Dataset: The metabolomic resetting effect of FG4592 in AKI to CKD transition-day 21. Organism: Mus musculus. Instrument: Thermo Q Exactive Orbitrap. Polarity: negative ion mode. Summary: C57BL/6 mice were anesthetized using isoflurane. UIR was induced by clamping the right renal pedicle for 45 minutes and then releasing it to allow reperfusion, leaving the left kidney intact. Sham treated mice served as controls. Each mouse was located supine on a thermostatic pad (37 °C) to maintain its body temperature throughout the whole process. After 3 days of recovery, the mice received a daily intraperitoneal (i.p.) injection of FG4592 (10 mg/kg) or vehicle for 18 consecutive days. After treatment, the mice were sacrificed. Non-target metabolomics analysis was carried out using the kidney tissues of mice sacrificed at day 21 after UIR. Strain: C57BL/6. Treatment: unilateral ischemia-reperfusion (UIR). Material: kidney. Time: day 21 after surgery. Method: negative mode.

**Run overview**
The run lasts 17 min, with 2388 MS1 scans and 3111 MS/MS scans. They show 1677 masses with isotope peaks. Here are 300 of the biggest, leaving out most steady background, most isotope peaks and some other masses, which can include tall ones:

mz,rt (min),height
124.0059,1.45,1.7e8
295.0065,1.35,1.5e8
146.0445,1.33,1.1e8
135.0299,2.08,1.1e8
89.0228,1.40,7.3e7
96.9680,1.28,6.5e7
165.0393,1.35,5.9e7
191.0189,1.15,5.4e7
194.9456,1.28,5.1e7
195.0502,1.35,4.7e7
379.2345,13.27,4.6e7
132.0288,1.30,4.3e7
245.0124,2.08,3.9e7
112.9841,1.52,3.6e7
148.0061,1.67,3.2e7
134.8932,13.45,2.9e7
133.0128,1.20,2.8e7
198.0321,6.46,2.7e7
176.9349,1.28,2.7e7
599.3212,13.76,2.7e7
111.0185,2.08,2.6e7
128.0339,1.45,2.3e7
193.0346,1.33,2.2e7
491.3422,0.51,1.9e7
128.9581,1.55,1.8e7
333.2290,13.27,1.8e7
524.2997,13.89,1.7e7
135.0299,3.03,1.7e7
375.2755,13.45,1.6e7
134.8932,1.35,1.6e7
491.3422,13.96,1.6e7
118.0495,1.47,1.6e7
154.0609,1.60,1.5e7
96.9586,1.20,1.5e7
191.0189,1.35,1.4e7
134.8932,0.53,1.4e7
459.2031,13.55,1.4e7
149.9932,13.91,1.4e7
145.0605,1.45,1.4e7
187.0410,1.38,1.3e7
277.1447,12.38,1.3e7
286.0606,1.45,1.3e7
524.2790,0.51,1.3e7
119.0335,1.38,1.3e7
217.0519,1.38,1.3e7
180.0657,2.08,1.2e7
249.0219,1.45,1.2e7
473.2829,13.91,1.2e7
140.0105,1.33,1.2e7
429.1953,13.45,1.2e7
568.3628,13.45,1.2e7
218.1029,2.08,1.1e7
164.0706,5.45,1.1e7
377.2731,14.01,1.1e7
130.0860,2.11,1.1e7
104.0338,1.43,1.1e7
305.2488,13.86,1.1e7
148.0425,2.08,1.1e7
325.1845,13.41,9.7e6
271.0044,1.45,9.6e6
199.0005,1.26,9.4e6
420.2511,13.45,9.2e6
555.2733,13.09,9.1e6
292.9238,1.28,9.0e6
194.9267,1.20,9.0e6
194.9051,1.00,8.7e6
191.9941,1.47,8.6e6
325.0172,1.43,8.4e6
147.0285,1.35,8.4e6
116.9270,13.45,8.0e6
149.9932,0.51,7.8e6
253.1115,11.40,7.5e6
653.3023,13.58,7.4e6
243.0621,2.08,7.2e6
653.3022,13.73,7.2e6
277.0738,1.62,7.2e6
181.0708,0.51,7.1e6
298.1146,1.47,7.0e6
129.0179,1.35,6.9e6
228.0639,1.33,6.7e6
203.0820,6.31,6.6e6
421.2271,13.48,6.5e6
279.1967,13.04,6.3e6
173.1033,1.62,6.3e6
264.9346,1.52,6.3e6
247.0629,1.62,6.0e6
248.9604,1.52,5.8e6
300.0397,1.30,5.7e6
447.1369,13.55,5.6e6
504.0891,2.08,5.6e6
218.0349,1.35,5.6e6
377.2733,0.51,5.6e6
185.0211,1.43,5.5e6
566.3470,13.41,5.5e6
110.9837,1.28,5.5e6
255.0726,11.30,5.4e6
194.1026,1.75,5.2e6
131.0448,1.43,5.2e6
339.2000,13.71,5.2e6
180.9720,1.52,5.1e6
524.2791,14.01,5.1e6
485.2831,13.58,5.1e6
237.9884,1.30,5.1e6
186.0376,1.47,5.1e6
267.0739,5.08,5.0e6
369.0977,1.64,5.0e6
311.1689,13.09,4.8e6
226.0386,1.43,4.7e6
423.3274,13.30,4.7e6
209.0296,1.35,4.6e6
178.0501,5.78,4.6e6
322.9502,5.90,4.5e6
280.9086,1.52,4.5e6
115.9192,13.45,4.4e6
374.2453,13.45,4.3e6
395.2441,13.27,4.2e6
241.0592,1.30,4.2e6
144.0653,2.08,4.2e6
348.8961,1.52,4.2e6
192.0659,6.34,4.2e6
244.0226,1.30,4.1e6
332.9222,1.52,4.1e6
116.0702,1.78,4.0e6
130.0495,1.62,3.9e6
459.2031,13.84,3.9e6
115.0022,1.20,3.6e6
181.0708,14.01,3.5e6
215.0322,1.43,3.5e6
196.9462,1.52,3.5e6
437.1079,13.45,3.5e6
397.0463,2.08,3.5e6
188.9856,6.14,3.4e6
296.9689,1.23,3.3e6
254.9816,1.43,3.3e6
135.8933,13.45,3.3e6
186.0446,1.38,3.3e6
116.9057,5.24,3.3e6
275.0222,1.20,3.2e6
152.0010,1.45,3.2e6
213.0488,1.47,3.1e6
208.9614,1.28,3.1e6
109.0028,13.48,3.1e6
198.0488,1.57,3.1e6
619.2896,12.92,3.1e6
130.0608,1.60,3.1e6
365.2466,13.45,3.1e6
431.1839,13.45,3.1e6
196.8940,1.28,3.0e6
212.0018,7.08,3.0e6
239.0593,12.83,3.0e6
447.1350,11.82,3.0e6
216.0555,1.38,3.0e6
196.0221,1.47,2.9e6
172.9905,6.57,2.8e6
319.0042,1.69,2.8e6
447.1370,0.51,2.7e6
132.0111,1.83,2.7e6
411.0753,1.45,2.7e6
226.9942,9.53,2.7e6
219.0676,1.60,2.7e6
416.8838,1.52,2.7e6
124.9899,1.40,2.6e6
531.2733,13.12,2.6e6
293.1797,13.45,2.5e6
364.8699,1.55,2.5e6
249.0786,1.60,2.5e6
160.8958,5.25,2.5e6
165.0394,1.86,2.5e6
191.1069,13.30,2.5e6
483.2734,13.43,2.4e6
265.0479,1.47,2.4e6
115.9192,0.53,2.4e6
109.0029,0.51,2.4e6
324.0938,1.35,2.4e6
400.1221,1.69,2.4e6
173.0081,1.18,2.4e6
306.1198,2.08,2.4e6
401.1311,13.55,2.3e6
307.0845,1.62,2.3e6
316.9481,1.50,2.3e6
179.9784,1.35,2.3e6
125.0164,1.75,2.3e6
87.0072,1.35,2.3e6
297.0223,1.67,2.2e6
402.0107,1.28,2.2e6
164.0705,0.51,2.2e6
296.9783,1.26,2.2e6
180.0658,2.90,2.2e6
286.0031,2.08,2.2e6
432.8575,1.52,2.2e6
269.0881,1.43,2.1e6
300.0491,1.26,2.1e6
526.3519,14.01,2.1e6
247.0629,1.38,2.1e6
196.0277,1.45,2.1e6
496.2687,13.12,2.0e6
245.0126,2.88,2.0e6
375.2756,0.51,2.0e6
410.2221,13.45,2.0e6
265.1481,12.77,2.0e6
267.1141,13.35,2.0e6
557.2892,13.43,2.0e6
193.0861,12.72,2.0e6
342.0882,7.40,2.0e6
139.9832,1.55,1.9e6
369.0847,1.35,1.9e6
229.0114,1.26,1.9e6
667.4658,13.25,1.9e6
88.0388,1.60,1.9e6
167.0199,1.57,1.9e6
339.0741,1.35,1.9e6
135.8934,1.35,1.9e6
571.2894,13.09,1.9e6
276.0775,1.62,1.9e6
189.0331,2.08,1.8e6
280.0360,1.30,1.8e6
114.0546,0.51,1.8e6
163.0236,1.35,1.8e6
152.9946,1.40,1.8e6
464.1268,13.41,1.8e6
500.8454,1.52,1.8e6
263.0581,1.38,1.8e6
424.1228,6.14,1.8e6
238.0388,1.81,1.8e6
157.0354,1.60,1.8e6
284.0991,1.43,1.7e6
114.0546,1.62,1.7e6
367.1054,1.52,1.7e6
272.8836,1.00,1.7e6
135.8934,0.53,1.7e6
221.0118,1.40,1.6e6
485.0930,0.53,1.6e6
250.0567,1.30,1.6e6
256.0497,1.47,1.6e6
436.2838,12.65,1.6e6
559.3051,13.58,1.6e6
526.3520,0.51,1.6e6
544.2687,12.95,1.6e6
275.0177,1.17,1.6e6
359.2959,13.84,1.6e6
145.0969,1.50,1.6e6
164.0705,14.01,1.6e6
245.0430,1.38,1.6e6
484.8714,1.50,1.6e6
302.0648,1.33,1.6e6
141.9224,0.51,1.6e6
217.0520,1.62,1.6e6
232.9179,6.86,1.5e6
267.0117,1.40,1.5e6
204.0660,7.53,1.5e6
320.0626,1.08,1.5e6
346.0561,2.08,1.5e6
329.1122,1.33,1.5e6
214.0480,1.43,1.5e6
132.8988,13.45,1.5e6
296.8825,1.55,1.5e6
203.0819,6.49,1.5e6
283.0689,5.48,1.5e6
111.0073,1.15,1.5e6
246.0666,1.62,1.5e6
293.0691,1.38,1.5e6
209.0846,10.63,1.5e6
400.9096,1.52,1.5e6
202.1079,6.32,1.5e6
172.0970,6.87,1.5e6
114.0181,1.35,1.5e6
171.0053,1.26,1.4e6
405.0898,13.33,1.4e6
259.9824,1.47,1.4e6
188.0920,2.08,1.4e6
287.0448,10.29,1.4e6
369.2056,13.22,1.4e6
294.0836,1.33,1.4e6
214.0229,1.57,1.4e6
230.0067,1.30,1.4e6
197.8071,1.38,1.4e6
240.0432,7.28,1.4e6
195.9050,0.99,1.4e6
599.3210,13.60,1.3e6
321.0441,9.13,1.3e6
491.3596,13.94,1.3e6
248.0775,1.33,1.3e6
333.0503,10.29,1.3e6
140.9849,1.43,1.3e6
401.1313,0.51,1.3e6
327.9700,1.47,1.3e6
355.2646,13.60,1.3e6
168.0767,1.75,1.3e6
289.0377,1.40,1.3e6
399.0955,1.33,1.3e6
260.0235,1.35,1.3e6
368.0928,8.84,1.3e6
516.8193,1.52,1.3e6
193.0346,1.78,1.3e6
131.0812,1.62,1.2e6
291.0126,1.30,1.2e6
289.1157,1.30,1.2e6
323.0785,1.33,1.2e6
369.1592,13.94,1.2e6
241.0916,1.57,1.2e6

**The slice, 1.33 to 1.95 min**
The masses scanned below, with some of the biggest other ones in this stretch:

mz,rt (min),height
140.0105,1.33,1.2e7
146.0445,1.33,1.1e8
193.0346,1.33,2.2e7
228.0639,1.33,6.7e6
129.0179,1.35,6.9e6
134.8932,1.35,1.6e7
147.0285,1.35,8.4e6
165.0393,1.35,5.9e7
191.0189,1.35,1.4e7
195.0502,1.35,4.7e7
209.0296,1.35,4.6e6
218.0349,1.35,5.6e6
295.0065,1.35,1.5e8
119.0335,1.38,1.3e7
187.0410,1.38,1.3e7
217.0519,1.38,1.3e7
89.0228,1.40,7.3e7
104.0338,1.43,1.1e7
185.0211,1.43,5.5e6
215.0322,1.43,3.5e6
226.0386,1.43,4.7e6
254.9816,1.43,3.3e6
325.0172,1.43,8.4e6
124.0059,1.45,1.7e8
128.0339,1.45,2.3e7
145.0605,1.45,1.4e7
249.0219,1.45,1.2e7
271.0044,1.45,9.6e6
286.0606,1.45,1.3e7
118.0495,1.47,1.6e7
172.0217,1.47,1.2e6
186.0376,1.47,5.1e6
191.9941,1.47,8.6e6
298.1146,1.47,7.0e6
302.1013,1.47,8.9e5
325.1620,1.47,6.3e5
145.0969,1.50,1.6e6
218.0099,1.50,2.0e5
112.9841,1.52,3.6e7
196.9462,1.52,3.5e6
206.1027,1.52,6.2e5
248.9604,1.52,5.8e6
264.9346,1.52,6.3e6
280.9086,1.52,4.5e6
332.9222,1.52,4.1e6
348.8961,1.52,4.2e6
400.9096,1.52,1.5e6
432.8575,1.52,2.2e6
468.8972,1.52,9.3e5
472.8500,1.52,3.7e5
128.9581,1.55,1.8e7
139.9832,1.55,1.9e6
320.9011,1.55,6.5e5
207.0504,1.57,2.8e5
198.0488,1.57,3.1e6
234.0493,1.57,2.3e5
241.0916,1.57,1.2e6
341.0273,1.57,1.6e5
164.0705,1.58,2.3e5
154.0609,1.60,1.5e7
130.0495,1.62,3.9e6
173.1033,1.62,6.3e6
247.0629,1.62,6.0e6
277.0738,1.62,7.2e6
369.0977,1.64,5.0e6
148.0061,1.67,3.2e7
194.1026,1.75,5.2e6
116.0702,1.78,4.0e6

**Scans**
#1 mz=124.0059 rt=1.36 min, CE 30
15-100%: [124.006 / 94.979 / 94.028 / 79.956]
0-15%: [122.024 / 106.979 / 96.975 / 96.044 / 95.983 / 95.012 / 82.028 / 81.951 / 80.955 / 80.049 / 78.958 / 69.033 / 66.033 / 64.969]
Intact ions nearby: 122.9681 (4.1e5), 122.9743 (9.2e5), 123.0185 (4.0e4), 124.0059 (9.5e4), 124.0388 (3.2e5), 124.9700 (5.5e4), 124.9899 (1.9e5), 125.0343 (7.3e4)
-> [M-H]- of C2H7NO3S, probably Taurine, NCCS(=O)(=O)O. This scan alone may not settle the call. The spectrum may be mixed.
Chance of each structure for C2H7NO3S [M-H]-:
- 0.84 Taurine, NCCS(=O)(=O)O
- 0.16 not listed
Peaks:
- m/z 124.006 C2H6NO3S- precursor
- m/z 106.979 C2H3O3S- (NH3 lost)
- m/z 94.979 CH3O3S- (CH3N lost)

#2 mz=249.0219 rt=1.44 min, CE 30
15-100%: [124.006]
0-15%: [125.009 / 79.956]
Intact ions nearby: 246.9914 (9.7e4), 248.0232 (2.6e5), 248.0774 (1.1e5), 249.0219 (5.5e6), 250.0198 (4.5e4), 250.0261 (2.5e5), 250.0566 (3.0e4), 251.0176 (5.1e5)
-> Tentative composition C4H13N2O6S2-. This ion alone may not settle the call.
Peaks:
- m/z 124.006 C2H6NO3S-

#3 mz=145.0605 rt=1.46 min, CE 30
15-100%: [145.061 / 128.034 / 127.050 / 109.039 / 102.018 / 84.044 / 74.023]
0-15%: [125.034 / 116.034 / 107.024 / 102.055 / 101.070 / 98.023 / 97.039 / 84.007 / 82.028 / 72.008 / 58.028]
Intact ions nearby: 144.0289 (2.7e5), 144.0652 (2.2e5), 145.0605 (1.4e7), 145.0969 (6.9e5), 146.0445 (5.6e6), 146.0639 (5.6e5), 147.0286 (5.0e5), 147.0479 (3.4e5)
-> Putatively Glutamine (C5H10N2O3, [M-H]-): NC(=O)CCC(N)C(=O)O Ambiguous: Ala-gly (CC(N)C(=O)NCC(=O)O) fits too. Belongs to Carboxylic acids and derivatives.
Peaks:
- m/z 145.061 C5H9N2O3- precursor
- m/z 128.034 C5H6NO3- (NH3 lost)
- m/z 127.050 C5H7N2O2- (H2O lost)
- m/z 116.034 C4H6NO3- (CH3N lost)
- m/z 109.039 C5H5N2O- (2 H2O lost)
- m/z 102.055 C4H8NO2- (HNCO lost)
- m/z 101.070 C4H9N2O- (CO2 lost)
- m/z 98.023 C4H4NO2- (CH5NO lost)
- m/z 97.039 C4H5N2O- (CH4O2 lost)
- m/z 84.044 C4H6NO- (CH3NO2 lost)
- m/z 82.028 C4H4NO- (CH5NO2 lost)
- m/z 74.023 C2H4NO2- (C3H5NO lost)
- m/z 72.008 C2H2NO2- (C3H7NO lost)
- m/z 58.028 C2H4NO- (C3H5NO2 lost)

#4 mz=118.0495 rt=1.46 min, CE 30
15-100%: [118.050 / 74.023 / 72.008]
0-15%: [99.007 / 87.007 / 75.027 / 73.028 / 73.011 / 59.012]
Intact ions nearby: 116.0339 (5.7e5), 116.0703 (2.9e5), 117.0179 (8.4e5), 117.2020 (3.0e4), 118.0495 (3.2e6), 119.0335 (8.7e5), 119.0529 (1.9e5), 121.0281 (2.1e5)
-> Ion C4H8NO3-, likely [M-H]- of C4H9NO3; structure open.
Chance of each structure for C4H9NO3 [M-H]-:
- 0.25 threonine, CC(O)C(N)C(=O)O
- 0.16 2,3-dihydroxybutanamide, CC(O)C(O)C(N)=O
- 0.09 O-methylserine, COCC(N)C(=O)O
- 0.50 not listed
Peaks:
- m/z 118.050 C4H8NO3- precursor
- m/z 74.023 C2H4NO2- (C2H4O lost)
- m/z 72.008 C2H2NO2- (C2H6O lost)

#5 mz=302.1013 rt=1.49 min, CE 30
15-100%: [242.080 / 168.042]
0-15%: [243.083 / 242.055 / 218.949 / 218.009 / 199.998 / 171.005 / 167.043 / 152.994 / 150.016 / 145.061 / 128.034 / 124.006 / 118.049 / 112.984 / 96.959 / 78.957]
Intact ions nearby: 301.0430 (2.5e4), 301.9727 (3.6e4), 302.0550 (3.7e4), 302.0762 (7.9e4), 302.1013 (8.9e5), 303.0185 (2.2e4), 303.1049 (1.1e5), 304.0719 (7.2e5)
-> Composition C9H21NO8P-; not identified further.

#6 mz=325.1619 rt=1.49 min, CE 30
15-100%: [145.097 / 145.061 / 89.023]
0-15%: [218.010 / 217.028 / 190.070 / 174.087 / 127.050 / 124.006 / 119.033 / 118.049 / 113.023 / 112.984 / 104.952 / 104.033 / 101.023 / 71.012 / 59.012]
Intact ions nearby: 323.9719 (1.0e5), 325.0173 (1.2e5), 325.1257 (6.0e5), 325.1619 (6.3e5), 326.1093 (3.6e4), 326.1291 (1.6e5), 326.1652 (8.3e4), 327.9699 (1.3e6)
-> Precursor loses C6H12O6 to 145.097. Fragments with one fitting formula: 113.023 C5H5O3-, 89.023 C3H5O3-, 71.012 C3H3O2-, 59.012 C2H3O2-. No confident formula. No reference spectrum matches. The spectrum may be mixed.

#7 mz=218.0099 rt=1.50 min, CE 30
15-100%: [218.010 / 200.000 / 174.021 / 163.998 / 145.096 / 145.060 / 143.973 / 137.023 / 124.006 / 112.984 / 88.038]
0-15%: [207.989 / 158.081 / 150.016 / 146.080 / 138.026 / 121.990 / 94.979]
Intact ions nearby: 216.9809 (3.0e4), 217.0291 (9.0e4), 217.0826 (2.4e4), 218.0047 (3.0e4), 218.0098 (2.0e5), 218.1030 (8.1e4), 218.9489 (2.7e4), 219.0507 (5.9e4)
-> Precursor loses H2O to 200.000. Fragments with one fitting formula: 88.038 C3H6NO2-. No confident formula. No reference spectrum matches.

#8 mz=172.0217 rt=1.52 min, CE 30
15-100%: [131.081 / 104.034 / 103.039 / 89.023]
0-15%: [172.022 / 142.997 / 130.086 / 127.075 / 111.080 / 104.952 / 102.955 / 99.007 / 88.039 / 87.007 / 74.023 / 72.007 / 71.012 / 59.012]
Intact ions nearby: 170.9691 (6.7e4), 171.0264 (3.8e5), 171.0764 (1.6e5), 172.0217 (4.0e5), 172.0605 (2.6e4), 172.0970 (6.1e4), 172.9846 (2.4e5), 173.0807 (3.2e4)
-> Composition C4H7NNaO5-; not identified further. This ion alone may not settle the call.
Peaks:
- m/z 172.022 C4H7NNaO5- precursor
- m/z 104.034 C3H6NO3- (CHNaO2 lost)
- m/z 103.039 C4H7O3- (NNaO2 lost)
- m/z 89.023 C3H5O3- (CH2NNaO2 lost)
- m/z 88.039 C3H6NO2- (CHNaO3 lost)
- m/z 87.007 C3H3O3- (CH4NNaO2 lost)
- m/z 74.023 C2H4NO2- (C2H3NaO3 lost)
- m/z 59.012 C2H3O2-

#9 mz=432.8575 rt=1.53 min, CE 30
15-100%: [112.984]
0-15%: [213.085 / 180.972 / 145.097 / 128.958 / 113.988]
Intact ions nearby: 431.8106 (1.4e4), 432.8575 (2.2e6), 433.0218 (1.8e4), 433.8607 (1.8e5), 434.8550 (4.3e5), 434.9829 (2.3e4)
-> Reads as inorganic or metal-containing ion.

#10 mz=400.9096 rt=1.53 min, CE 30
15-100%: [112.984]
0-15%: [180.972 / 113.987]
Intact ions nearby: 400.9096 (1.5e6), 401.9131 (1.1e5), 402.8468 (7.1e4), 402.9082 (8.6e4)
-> Reads as salt cluster ion (C6H6O12Na4K-).

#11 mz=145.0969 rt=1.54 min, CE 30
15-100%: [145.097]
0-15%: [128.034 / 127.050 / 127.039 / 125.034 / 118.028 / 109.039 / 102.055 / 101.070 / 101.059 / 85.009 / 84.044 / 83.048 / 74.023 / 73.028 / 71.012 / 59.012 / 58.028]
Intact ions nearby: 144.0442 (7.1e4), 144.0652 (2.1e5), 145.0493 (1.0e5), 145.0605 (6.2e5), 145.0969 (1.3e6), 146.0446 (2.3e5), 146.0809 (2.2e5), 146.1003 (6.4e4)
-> Ion C6H13N2O2-, likely [M-H]- of C6H14N2O2; structure open. Likely class: Carboxylic acids and derivatives.
Peaks:
- m/z 145.097 C6H13N2O2- precursor
- m/z 102.055 C4H8NO2- (C2H5N lost)
- m/z 101.070 C4H9N2O- (C2H4O lost)
- m/z 101.059 C5H9O2- (CH4N2 lost)
- m/z 84.044 C4H6NO- (C2H7NO lost)
- m/z 83.048 C5H7O- (CH6N2O lost)
- m/z 74.023 C2H4NO2- (C4H9N lost)
- m/z 73.028 C3H5O2- (C3H8N2 lost)
- m/z 71.012 C3H3O2- (C3H10N2 lost)
- m/z 59.012 C2H3O2- (C4H10N2 lost)
- m/z 58.028 C2H4NO- (C4H9NO lost)

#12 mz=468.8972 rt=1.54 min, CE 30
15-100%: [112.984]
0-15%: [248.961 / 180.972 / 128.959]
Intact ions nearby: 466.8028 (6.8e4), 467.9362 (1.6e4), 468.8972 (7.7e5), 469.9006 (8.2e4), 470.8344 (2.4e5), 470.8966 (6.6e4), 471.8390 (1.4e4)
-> Reads as salt cluster ion (C7H3O10F6Na3K-).

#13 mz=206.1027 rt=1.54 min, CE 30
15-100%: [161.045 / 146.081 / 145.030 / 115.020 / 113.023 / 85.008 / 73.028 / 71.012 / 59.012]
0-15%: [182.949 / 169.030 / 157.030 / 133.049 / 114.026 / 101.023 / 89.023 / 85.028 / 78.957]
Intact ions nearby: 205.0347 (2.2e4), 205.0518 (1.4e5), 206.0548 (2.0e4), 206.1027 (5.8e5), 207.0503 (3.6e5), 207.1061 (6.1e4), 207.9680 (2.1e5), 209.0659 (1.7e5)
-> Composition C8H16NO5-; not identified further.
Peaks:
- m/z 161.045 C6H9O5- (C2H7N lost)
- m/z 146.081 C6H12NO3- (C2H4O2 lost)
- m/z 133.049 C5H9O4- (C3H7NO lost)
- m/z 113.023 C5H5O3-
- m/z 101.023 C4H5O3-
- m/z 89.023 C3H5O3-
- m/z 85.028 C4H5O2-
- m/z 73.028 C3H5O2-
- m/z 71.012 C3H3O2-
- m/z 59.012 C2H3O2-

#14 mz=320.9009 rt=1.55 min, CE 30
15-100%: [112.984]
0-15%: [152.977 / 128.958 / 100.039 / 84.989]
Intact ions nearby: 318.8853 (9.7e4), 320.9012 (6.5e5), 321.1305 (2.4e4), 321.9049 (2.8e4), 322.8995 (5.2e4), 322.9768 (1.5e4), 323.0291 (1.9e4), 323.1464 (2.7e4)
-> Reads as inorganic or metal-containing ion.

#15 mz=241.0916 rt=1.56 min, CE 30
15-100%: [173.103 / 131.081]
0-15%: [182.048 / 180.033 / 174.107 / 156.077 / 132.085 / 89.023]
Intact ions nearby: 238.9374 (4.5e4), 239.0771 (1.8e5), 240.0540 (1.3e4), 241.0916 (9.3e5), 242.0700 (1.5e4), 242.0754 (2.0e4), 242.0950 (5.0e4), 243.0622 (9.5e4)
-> [M-H+HCOONa]- of C6H14N4O2; best candidate, uncertain: Arginine, NC(N)=NCCCC(N)C(=O)O. This ion alone may not settle the call.
Peaks:
- m/z 173.103 C6H13N4O2- (CHNaO2 lost)
- m/z 156.077 C6H10N3O2- (CH4NNaO2 lost)
- m/z 131.081 C5H11N2O2-

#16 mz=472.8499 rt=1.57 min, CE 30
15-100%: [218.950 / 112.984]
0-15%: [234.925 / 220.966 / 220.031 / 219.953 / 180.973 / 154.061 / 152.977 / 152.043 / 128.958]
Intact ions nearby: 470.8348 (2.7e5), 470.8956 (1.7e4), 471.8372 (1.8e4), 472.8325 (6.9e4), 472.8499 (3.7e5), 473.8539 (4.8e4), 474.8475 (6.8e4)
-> Reads as inorganic or metal-containing ion.

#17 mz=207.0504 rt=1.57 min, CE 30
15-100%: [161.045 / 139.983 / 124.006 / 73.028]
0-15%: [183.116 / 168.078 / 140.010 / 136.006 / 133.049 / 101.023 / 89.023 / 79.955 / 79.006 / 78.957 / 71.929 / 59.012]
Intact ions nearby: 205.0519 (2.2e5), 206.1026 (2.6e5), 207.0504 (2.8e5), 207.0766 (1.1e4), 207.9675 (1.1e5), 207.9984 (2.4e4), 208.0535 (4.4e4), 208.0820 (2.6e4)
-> Tentative composition C7H11O7-. Some main peaks are unassigned, so the spectrum may be mixed.

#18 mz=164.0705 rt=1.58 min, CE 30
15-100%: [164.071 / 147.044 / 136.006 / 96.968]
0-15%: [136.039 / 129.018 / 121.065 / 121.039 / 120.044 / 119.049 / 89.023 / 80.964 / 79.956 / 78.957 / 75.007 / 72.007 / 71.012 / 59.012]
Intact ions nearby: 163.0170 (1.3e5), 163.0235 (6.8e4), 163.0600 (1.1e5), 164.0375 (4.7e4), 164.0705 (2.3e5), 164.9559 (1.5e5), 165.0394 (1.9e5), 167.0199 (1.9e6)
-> Composition C9H10NO2-; not identified further. Some main peaks are unassigned, so the spectrum may be mixed.

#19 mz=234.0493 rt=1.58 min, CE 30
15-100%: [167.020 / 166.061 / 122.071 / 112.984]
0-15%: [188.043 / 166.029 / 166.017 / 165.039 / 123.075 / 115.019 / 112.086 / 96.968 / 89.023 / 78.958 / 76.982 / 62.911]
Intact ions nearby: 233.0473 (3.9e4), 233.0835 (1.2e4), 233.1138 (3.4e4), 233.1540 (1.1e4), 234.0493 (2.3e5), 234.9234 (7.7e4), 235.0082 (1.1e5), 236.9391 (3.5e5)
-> Formula candidates: C10H8N3O4- 0.38. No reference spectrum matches.

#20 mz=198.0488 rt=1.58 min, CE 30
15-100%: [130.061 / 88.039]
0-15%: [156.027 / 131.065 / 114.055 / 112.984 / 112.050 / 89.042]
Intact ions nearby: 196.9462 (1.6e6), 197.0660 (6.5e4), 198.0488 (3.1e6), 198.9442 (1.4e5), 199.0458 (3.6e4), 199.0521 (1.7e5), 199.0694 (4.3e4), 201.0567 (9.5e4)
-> Ion C5H9N3NaO4-, likely [M-H+HCOONa]- of C4H9N3O2; structure open. Likely class: Carboxylic acids and derivatives. This ion alone may not settle the call.
Peaks:
- m/z 130.061 C4H8N3O2- (CHNaO2 lost)
- m/z 112.984 C2H2NaO4- (C3H7N3 lost)
- m/z 88.039 C3H6NO2-

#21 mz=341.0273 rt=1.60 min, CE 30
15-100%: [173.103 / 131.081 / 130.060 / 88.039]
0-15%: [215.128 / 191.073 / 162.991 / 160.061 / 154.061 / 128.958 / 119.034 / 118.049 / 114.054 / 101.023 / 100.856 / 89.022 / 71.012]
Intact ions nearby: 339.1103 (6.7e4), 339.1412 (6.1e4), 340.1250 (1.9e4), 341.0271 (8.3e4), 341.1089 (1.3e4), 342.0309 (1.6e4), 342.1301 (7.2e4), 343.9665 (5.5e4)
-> Fragments with one fitting formula: 118.049 C4H8NO3-, 89.022 C3H5O3-, 88.039 C3H6NO2-. No confident formula. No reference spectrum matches.

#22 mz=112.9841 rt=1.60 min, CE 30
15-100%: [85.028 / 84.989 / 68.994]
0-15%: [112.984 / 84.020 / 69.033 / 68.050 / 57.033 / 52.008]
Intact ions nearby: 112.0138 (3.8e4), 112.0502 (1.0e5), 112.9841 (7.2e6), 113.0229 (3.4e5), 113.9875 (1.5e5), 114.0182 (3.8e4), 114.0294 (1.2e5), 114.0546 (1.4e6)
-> [M-H]- of C2HF3O2, probably Trifluoroacetic acid, O=C(O)C(F)(F)F. Likely class: Carboxylic acids and derivatives. This scan alone may not settle the call.
Chance of each structure for C2HF3O2 [M-H]-:
- 0.77 Trifluoroacetic acid, O=C(O)C(F)(F)F
- 0.23 not listed
Peaks:
- m/z 112.984 C2F3O2- precursor
- m/z 84.989 CF3O- (CO lost)
- m/z 68.994 CF3- (CO2 lost)

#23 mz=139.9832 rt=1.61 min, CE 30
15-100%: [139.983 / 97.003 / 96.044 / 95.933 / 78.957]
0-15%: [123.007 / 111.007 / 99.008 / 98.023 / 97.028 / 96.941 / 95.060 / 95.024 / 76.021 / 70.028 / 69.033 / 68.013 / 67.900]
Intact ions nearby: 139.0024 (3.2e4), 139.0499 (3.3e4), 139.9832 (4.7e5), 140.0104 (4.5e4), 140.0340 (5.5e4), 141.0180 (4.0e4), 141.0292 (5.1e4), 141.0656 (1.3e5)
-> Composition C2H6NO2S2-; not identified further. This scan alone may not settle the call.

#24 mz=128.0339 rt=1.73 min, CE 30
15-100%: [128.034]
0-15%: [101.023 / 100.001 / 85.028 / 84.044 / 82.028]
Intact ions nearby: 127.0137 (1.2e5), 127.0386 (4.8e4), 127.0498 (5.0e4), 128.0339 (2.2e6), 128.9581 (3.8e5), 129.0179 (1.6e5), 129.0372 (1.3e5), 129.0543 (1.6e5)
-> This mass peaks at the same time as that of scan 3, whose fragments include this mass, so it may be a piece broken off in the ion source. Without that clue: Composition C5H6NO3-; not identified further.
Peaks:
- m/z 128.034 C5H6NO3- precursor
- m/z 101.023 C4H5O3- (HCN lost)
- m/z 85.028 C4H5O2- (HNCO lost)
- m/z 84.044 C4H6NO- (CO2 lost)
- m/z 82.028 C4H4NO- (CH2O2 lost)

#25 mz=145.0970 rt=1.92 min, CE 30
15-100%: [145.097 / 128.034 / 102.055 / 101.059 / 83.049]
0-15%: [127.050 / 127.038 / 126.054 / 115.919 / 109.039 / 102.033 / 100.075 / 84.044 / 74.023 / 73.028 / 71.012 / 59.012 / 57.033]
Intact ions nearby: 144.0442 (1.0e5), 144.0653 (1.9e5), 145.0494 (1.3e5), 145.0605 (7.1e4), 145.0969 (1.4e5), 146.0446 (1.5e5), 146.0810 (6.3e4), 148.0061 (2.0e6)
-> Ion C6H13N2O2-, likely [M-H]- of C6H14N2O2; structure open. Likely class: Carboxylic acids and derivatives.
Peaks:
- m/z 145.097 C6H13N2O2- precursor
- m/z 102.055 C4H8NO2- (C2H5N lost)
- m/z 101.059 C5H9O2- (CH4N2 lost)
- m/z 100.075 C5H10NO- (CH3NO lost)
- m/z 84.044 C4H6NO- (C2H7NO lost)
- m/z 83.049 C5H7O- (CH6N2O lost)
- m/z 74.023 C2H4NO2- (C4H9N lost)
- m/z 73.028 C3H5O2- (C3H8N2 lost)
- m/z 71.012 C3H3O2- (C3H10N2 lost)
- m/z 59.012 C2H3O2- (C4H10N2 lost)
- m/z 57.033 C3H5O- (C3H8N2O lost)

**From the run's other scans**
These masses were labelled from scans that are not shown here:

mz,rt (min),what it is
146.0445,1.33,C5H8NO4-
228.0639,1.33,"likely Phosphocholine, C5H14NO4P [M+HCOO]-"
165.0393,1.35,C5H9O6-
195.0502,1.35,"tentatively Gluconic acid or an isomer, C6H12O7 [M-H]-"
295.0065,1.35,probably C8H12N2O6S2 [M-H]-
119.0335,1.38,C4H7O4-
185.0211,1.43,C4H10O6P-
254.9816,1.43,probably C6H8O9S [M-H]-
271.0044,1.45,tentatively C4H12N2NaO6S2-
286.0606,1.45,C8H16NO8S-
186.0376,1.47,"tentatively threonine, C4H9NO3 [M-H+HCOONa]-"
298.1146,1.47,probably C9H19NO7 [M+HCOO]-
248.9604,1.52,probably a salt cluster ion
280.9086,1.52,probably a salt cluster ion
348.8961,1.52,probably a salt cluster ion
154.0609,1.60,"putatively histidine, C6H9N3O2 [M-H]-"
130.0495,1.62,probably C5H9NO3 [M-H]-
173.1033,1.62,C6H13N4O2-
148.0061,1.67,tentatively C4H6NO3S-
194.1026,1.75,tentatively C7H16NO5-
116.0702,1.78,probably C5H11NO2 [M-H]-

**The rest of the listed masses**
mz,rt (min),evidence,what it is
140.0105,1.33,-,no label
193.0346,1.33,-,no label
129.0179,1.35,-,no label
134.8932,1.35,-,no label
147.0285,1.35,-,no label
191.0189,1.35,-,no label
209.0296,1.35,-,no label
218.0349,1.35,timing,probably [M+Cl]- of the molecule that gives 228.0639 (likely Phosphocholine)
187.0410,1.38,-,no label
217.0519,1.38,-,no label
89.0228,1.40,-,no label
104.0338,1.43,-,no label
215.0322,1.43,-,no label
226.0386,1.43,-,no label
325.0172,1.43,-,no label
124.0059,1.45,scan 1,"likely Taurine, C2H7NO3S [M-H]- (the spectrum may be mixed)"
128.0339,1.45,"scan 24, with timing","C5H6NO3-, probably an in-source fragment of the molecule that gives 145.0605 (putatively Glutamine or an isomer)"
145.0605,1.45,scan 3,"putatively Glutamine or an isomer, C5H10N2O3 [M-H]-"
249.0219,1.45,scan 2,tentatively C4H13N2O6S2-
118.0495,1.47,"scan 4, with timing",probably [M-H]- of the molecule that gives 186.0376 (tentatively threonine)
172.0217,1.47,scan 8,probably C4H7NNaO5-
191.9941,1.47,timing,probably [M-H+HCOONa]- of the molecule that gives 124.0059 (likely Taurine)
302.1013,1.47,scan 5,probably C9H21NO8P-
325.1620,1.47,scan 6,no label
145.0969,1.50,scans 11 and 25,probably C6H14N2O2 [M-H]-
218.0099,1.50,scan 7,no label
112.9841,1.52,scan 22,"likely Trifluoroacetic acid, C2HF3O2 [M-H]-, usually a lab contaminant"
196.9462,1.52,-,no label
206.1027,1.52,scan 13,C8H16NO5-
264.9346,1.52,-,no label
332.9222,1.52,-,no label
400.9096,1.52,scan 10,probably a salt cluster ion
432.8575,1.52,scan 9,probably an inorganic or metal-containing ion
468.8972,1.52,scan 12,probably a salt cluster ion
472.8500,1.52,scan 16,probably an inorganic or metal-containing ion
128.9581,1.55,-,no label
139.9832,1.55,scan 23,probably C2H6NO2S2-
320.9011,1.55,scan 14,probably an inorganic or metal-containing ion
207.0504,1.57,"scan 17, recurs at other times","tentatively C7H11O7- (the spectrum may be mixed) (perhaps background, or a peak's tail)"
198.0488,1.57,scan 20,probably C4H9N3O2 [M-H+HCOONa]-
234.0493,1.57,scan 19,no label
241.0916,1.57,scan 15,"tentatively Arginine, C6H14N4O2 [M-H+HCOONa]-"
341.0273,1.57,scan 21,no label
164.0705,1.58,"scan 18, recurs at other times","probably C9H10NO2- (the spectrum may be mixed) (perhaps background, or a peak's tail)"
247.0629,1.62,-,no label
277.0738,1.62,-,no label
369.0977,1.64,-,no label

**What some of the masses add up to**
- At 1.33 min, 2 masses probably come from one molecule, likely Phosphocholine (C5H14NO4P): 228.0639 [M+HCOO]- and 218.0349 [M+Cl]-.
- At 1.45 min, 2 masses probably come from one molecule, likely Taurine (C2H7NO3S): 124.0059 [M-H]- and 191.9941 [M-H+HCOONa]-.
- At 1.45 min, 2 masses probably come from one molecule, putatively Glutamine or an isomer (C5H10N2O3): 145.0605 [M-H]- and 128.0339 fragment.
- At 1.47 min, 2 masses probably come from one molecule, tentatively threonine (C4H9NO3): 186.0376 [M-H+HCOONa]- and 118.0495 [M-H]-.